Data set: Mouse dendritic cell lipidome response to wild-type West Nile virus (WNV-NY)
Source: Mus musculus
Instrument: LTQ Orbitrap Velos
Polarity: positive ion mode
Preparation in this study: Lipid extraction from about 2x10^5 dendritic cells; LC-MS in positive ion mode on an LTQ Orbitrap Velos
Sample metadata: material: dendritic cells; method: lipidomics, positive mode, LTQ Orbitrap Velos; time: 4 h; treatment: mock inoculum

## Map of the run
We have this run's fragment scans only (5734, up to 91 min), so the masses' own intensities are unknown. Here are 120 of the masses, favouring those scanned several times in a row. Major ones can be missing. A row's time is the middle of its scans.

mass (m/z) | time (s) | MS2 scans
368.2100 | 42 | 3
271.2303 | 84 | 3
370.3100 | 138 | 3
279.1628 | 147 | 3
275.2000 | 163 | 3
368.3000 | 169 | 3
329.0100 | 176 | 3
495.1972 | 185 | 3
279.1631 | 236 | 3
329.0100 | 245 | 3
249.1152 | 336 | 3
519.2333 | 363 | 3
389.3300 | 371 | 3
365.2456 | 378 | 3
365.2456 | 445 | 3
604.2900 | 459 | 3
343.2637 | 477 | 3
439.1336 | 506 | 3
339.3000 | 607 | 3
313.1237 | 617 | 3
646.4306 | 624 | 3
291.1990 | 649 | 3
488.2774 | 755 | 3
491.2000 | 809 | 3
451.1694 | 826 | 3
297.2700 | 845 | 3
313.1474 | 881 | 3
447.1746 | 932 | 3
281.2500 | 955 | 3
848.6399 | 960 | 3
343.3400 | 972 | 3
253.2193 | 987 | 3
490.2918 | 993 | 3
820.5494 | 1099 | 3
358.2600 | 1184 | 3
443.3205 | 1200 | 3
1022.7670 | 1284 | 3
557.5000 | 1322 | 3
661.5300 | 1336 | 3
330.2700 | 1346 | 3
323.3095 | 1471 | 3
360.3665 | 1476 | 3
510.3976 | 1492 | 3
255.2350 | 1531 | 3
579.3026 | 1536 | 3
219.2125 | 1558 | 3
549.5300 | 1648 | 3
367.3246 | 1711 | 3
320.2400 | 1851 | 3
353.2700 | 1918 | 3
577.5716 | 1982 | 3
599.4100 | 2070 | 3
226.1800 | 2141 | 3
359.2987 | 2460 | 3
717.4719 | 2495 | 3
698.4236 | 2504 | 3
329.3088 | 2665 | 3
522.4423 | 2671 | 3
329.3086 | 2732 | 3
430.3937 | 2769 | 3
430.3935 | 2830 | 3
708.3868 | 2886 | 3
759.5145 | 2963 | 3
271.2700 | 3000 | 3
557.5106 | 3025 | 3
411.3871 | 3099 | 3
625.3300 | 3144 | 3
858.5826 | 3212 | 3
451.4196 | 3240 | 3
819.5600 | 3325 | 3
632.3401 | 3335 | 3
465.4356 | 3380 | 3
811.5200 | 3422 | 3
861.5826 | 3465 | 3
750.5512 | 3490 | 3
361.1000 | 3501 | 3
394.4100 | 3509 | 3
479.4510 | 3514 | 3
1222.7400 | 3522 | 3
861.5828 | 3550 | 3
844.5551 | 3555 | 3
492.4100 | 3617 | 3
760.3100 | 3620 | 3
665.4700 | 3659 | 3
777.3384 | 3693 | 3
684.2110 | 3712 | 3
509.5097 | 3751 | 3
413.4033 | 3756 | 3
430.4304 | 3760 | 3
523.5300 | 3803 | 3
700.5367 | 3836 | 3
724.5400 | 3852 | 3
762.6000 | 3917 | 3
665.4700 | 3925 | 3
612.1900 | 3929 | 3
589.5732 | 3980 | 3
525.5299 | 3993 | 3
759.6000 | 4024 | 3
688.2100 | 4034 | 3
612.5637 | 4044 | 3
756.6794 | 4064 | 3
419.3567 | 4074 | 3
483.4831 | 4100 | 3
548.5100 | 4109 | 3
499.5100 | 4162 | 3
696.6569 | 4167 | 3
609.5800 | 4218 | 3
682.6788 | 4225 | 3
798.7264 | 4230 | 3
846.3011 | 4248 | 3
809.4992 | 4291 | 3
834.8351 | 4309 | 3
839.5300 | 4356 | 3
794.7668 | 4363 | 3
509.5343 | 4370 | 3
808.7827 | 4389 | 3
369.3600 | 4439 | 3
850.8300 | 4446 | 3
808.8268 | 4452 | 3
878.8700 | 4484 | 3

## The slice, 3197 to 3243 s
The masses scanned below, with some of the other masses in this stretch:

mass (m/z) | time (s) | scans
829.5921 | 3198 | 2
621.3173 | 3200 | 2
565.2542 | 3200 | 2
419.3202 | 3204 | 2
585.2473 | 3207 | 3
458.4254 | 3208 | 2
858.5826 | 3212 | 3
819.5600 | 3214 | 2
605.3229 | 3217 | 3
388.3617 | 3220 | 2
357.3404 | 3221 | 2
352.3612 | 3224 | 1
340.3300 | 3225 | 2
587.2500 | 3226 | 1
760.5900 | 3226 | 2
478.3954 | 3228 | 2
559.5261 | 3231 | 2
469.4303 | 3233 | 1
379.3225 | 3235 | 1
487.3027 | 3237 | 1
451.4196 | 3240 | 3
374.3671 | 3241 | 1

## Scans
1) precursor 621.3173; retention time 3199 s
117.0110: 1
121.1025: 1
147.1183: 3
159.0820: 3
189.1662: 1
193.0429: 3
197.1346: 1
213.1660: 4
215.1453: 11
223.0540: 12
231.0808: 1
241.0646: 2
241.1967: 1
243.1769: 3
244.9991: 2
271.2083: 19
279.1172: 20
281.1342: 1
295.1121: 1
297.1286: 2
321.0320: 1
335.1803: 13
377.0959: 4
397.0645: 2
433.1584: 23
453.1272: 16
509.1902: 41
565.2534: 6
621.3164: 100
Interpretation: Ion C33H51O7P2+, likely [M+H]+ of C33H50O7P2; structure open. (p = 0.96).
Annotated peaks:
  621.3164 = precursor
  565.2534 = C29H43O7P2+ (C4H8 lost)
  509.1902 = C25H35O7P2+ (C8H16 lost)
  453.1272 = C21H27O7P2+ (C12H24 lost)
  433.1584 = C19H31O7P2+ (C14H20 lost)
  397.0645 = C17H19O7P2+
  377.0959 = C15H23O7P2+
  279.1172 = C15H20O3P+
  271.2083 = C19H27O+
  244.9991 = C5H11O7P2+
  243.1769 = C17H23O+
  241.0646 = C11H14O4P+
  223.0540 = C11H12O3P+
  215.1453 = C15H19O+
  213.1660 = C16H21+
  159.0820 = C11H11O+
  147.1183 = C11H15+

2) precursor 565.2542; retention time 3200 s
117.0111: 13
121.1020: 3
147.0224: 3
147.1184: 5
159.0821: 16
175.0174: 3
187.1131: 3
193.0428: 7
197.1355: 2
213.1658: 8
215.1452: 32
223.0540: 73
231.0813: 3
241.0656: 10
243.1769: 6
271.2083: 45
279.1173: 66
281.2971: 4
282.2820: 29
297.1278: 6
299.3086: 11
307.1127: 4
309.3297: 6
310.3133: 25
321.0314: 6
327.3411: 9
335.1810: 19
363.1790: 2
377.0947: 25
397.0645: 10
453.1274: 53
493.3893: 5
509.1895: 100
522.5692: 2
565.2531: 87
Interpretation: Tentative composition C29H43O7P2+. (p = 0.58).
Annotated peaks:
  565.2531 = precursor
  509.1895 = C25H35O7P2+ (C4H8 lost)
  453.1274 = C21H27O7P2+ (C8H16 lost)
  397.0645 = C17H19O7P2+ (C12H24 lost)
  377.0947 = C15H23O7P2+ (C14H20 lost)
  321.0314 = C11H15O7P2+
  297.1278 = C15H22O4P+
  279.1173 = C15H20O3P+
  271.2083 = C19H27O+
  243.1769 = C17H23O+
  241.0656 = C11H14O4P+
  223.0540 = C11H12O3P+
  215.1452 = C15H19O+
  213.1658 = C16H21+
  159.0821 = C11H11O+
  147.1184 = C11H15+

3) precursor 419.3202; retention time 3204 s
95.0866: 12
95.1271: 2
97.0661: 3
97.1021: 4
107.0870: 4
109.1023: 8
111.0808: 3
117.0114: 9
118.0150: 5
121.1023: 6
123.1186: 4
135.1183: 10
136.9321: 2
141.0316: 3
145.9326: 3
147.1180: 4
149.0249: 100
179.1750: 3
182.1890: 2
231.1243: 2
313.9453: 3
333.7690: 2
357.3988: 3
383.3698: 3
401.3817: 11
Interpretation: Ion C26H43O4+, likely [M+H]+ of C26H42O4; structure open. (p = 0.79). Class: Benzene and substituted derivatives.
Annotated peaks:
  149.0249 = C8H5O3+
  135.1183 = C10H15+
  121.1023 = C9H13+
  109.1023 = C8H13+
  97.1021 = C7H13+
  95.0866 = C7H11+

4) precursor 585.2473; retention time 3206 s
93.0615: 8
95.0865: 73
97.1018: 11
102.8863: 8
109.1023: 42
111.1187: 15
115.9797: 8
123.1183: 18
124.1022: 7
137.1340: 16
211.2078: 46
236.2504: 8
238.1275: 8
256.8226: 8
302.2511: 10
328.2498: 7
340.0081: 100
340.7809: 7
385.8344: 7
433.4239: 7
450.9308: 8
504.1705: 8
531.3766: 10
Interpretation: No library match. No confident formula. By mass alone: 137.1340 C10H17+, 123.1183 C9H15+, 111.1187 C8H15+, 109.1023 C8H13+, 97.1018 C7H13+, 95.0865 C7H11+.

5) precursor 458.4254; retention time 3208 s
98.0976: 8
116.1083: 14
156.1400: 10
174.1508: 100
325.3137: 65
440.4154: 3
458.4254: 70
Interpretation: Ion C27H56NO4+, likely [M+H]+ of C27H55NO4; structure open. (p = 0.94). Class: Fatty Acyls.
Ranked candidates for C27H55NO4 [M+H]+:
  CCCCCCCCCCCCCCCCCC(=O)OC(C)CN(CC(C)O)CC(C)O (in silico) 10%
  not listed 90%
Annotated peaks:
  458.4254 = precursor
  325.3137 = C21H41O2+ (C6H15NO2 lost)
  174.1508 = C9H20NO2+
  156.1400 = C9H18NO+
  116.1083 = C6H14NO+
  98.0976 = C6H12N+

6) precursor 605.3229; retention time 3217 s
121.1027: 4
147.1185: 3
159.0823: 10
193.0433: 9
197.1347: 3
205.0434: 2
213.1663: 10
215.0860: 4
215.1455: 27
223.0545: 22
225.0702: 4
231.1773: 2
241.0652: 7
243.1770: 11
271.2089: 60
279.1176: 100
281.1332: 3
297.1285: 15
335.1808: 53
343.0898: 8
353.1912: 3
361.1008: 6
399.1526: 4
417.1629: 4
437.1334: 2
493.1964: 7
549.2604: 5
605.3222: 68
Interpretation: Bis (2,4-di-tert-butylphenyl) pentaerythritol diphosphite, CC(C)(C)c1ccc(OP2OCC3(CO2)COP(Oc2ccc(C(C)(C)C)cc2C(C)(C)C)OC3)c(C(C)(C)C)c1 or a close isomer (C33H50O6P2, [M+H]+). (p = 0.92). Class: Benzene and substituted derivatives.
Ranked candidates for C33H50O6P2 [M+H]+:
  Bis (2,4-di-tert-butylphenyl) pentaerythritol diphosphite, CC(C)(C)c1ccc(OP2OCC3(CO2)COP(Oc2ccc(C(C)(C)C)cc2C(C)(C)C)OC3)c(C(C)(C)C)c1 41%
  not listed 59%
Annotated peaks:
  605.3222 = precursor
  549.2604 = C29H43O6P2+ (C4H8 lost)
  493.1964 = C25H35O6P2+ (C8H16 lost)
  417.1629 = C19H31O6P2+ (C14H20 lost)
  399.1526 = C19H29O5P2+
  361.1008 = C15H23O6P2+
  343.0898 = C15H21O5P2+
  279.1176 = C15H20O3P+
  271.2089 = C19H27O+
  243.1770 = C17H23O+
  223.0545 = C11H12O3P+
  215.1455 = C15H19O+
  213.1663 = C16H21+
  159.0823 = C11H11O+

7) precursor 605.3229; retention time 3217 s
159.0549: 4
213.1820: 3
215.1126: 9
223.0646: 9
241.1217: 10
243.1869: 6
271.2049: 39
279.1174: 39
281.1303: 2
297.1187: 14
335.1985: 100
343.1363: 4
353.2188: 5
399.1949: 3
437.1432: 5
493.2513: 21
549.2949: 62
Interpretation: Composition C33H51O6P2+; not identified further. This scan alone may not settle the call.

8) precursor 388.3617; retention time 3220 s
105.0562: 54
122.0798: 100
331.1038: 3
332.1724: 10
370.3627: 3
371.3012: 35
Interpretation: Composition C26H46NO+; not identified further. This scan alone may not settle the call. Some main peaks are unassigned, so the spectrum may be mixed.

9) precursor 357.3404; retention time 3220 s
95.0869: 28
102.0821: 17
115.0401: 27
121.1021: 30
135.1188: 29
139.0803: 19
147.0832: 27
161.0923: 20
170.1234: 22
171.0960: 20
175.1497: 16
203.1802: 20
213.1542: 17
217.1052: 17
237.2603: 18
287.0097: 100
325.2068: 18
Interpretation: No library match. No confident formula. By mass alone: 135.1188 C10H15+, 121.1021 C9H13+, 115.0401 C5H7O3+, 95.0869 C7H11+.

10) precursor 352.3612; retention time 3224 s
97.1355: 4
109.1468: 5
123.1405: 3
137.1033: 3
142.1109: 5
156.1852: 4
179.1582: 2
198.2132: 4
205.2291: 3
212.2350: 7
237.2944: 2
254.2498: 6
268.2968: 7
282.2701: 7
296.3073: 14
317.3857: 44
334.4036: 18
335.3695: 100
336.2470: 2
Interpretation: Tentative composition C23H46NO+. This scan alone may not settle the call. Some main peaks are unassigned, so the spectrum may be mixed.

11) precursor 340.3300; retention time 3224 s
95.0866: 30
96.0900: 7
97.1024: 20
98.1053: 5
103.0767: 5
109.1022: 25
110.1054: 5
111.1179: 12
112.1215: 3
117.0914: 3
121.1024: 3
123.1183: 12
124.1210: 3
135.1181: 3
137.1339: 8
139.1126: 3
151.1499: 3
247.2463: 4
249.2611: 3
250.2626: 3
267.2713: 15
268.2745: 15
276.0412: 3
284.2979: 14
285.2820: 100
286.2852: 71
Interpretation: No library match. No confident formula. By mass alone: 137.1339 C10H17+, 123.1183 C9H15+, 111.1179 C8H15+, 109.1022 C8H13+, 97.1024 C7H13+, 95.0866 C7H11+.

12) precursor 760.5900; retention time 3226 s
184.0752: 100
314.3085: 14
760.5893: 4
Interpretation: Ion C42H83NO8P+, likely [M+H]+ of C42H82NO8P; structure open. (p = 0.90). Class: Glycerophospholipids.
Annotated peaks:
  760.5893 = precursor
  314.3085 = C19H40NO2+
  184.0752 = C5H15NO4P+

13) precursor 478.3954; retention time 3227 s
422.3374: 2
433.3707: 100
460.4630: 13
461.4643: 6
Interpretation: Tentative composition C29H52NO4+. (p = 0.54).
Annotated peaks:
  433.3707 = C28H49O3+ (CH3NO lost)

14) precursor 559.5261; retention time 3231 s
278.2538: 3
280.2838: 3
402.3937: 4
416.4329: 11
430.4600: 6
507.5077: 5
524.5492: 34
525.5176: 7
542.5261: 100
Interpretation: Likely inorganic or metal-containing ion. (p = 0.80)

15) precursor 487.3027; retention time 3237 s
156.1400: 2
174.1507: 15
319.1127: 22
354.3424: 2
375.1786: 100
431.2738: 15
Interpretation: Tentative composition C29H44O4P+. This scan alone may not settle the call. (p = 0.60).
Ranked candidates for C29H43O4P [M+H]+:
  CC(C)(C)c1cc2c(c(C(C)(C)C)c1)OP(=O)(O)Oc1c(cc(C(C)(C)C)cc1C(C)(C)C)C2 29%
  not listed 71%
Annotated peaks:
  431.2738 = C26H40O3P+ (C3H4O lost)
  375.1786 = C21H28O4P+ (C8H16 lost)
  319.1127 = C17H20O4P+ (C12H24 lost)

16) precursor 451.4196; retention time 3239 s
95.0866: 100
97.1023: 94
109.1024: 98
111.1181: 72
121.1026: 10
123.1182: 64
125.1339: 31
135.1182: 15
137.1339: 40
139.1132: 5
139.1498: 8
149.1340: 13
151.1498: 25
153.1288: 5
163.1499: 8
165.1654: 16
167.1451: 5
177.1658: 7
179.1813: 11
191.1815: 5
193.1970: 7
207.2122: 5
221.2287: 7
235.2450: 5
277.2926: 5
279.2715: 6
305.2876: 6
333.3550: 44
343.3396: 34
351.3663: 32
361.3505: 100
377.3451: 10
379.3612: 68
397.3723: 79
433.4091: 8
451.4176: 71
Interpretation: Composition C29H55O3+; not identified further. (p = 0.96).
Annotated peaks:
  451.4176 = precursor
  433.4091 = C29H53O2+ (H2O lost)
  397.3723 = C25H49O3+ (C4H6 lost)
  379.3612 = C25H47O2+ (C4H8O lost)
  377.3451 = C25H45O2+ (C4H10O lost)
  361.3505 = C25H45O+ (C4H10O2 lost)
  351.3663 = C24H47O+ (C5H8O2 lost)
  333.3550 = C24H45+ (C5H10O3 lost)
  305.2876 = C21H37O+ (C8H18O2 lost)
  279.2715 = C19H35O+ (C10H20O2 lost)
  277.2926 = C20H37+ (C9H18O3 lost)
  235.2450 = C17H31+
  221.2287 = C16H29+
  207.2122 = C15H27+
  193.1970 = C14H25+
  191.1815 = C14H23+
  179.1813 = C13H23+
  177.1658 = C13H21+
  167.1451 = C11H19O+
  165.1654 = C12H21+
  163.1499 = C12H19+
  153.1288 = C10H17O+
  151.1498 = C11H19+
  149.1340 = C11H17+
  139.1498 = C10H19+
  139.1132 = C9H15O+
  137.1339 = C10H17+
  135.1182 = C10H15+
  125.1339 = C9H17+
  123.1182 = C9H15+
  121.1026 = C9H13+
  111.1181 = C8H15+
  109.1024 = C8H13+
  97.1023 = C7H13+
  95.0866 = C7H11+

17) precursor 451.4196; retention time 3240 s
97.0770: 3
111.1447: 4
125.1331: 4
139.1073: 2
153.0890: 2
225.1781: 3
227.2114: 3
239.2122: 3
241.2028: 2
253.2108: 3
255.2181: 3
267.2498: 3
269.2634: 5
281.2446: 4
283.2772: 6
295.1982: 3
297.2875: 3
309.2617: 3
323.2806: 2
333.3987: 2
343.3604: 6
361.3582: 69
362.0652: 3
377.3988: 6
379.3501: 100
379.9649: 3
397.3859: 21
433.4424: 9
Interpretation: Composition C29H55O3+; not identified further. This scan alone may not settle the call. Some main peaks are unassigned, so the spectrum may be mixed.

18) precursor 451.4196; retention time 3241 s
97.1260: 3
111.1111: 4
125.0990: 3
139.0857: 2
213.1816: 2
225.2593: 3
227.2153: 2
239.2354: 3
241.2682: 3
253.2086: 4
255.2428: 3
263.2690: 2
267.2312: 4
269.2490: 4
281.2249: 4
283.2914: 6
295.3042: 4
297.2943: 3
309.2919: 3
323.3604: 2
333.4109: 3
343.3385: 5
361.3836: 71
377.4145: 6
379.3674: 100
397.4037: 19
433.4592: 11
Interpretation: Composition C29H55O3+; not identified further. This scan alone may not settle the call. Some main peaks are unassigned, so the spectrum may be mixed.

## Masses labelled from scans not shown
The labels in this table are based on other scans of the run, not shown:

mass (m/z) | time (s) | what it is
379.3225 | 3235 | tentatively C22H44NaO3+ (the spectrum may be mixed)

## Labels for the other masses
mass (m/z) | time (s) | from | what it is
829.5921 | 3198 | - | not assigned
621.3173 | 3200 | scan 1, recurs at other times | probably C33H50O7P2 [M+H]+ (perhaps background, or a peak's tail)
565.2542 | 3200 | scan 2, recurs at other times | tentatively C29H43O7P2+ (perhaps background, or a peak's tail)
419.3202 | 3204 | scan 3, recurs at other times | probably C26H42O4 [M+H]+ (perhaps background, or a peak's tail)
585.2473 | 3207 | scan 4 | not assigned
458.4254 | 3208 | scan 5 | probably C27H55NO4 [M+H]+
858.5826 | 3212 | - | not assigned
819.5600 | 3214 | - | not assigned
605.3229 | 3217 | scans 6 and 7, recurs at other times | Bis (2,4-di-tert-butylphenyl) pentaerythritol diphosphite or an isomer, C33H50O6P2 [M+H]+, usually a lab contaminant (perhaps background, or a peak's tail)
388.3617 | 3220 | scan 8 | probably C26H46NO+ (the spectrum may be mixed)
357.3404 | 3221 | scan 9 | not assigned
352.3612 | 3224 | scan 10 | tentatively C23H46NO+ (the spectrum may be mixed)
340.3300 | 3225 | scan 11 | not assigned
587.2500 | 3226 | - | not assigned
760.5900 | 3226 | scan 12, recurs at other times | probably C42H82NO8P [M+H]+ (perhaps background, or a peak's tail)
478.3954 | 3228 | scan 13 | tentatively C29H52NO4+
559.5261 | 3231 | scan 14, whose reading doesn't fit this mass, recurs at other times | not assigned (perhaps background, or a peak's tail)
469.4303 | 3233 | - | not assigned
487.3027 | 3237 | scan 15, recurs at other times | tentatively C29H44O4P+ (perhaps background, or a peak's tail)
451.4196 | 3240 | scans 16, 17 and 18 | C29H55O3+
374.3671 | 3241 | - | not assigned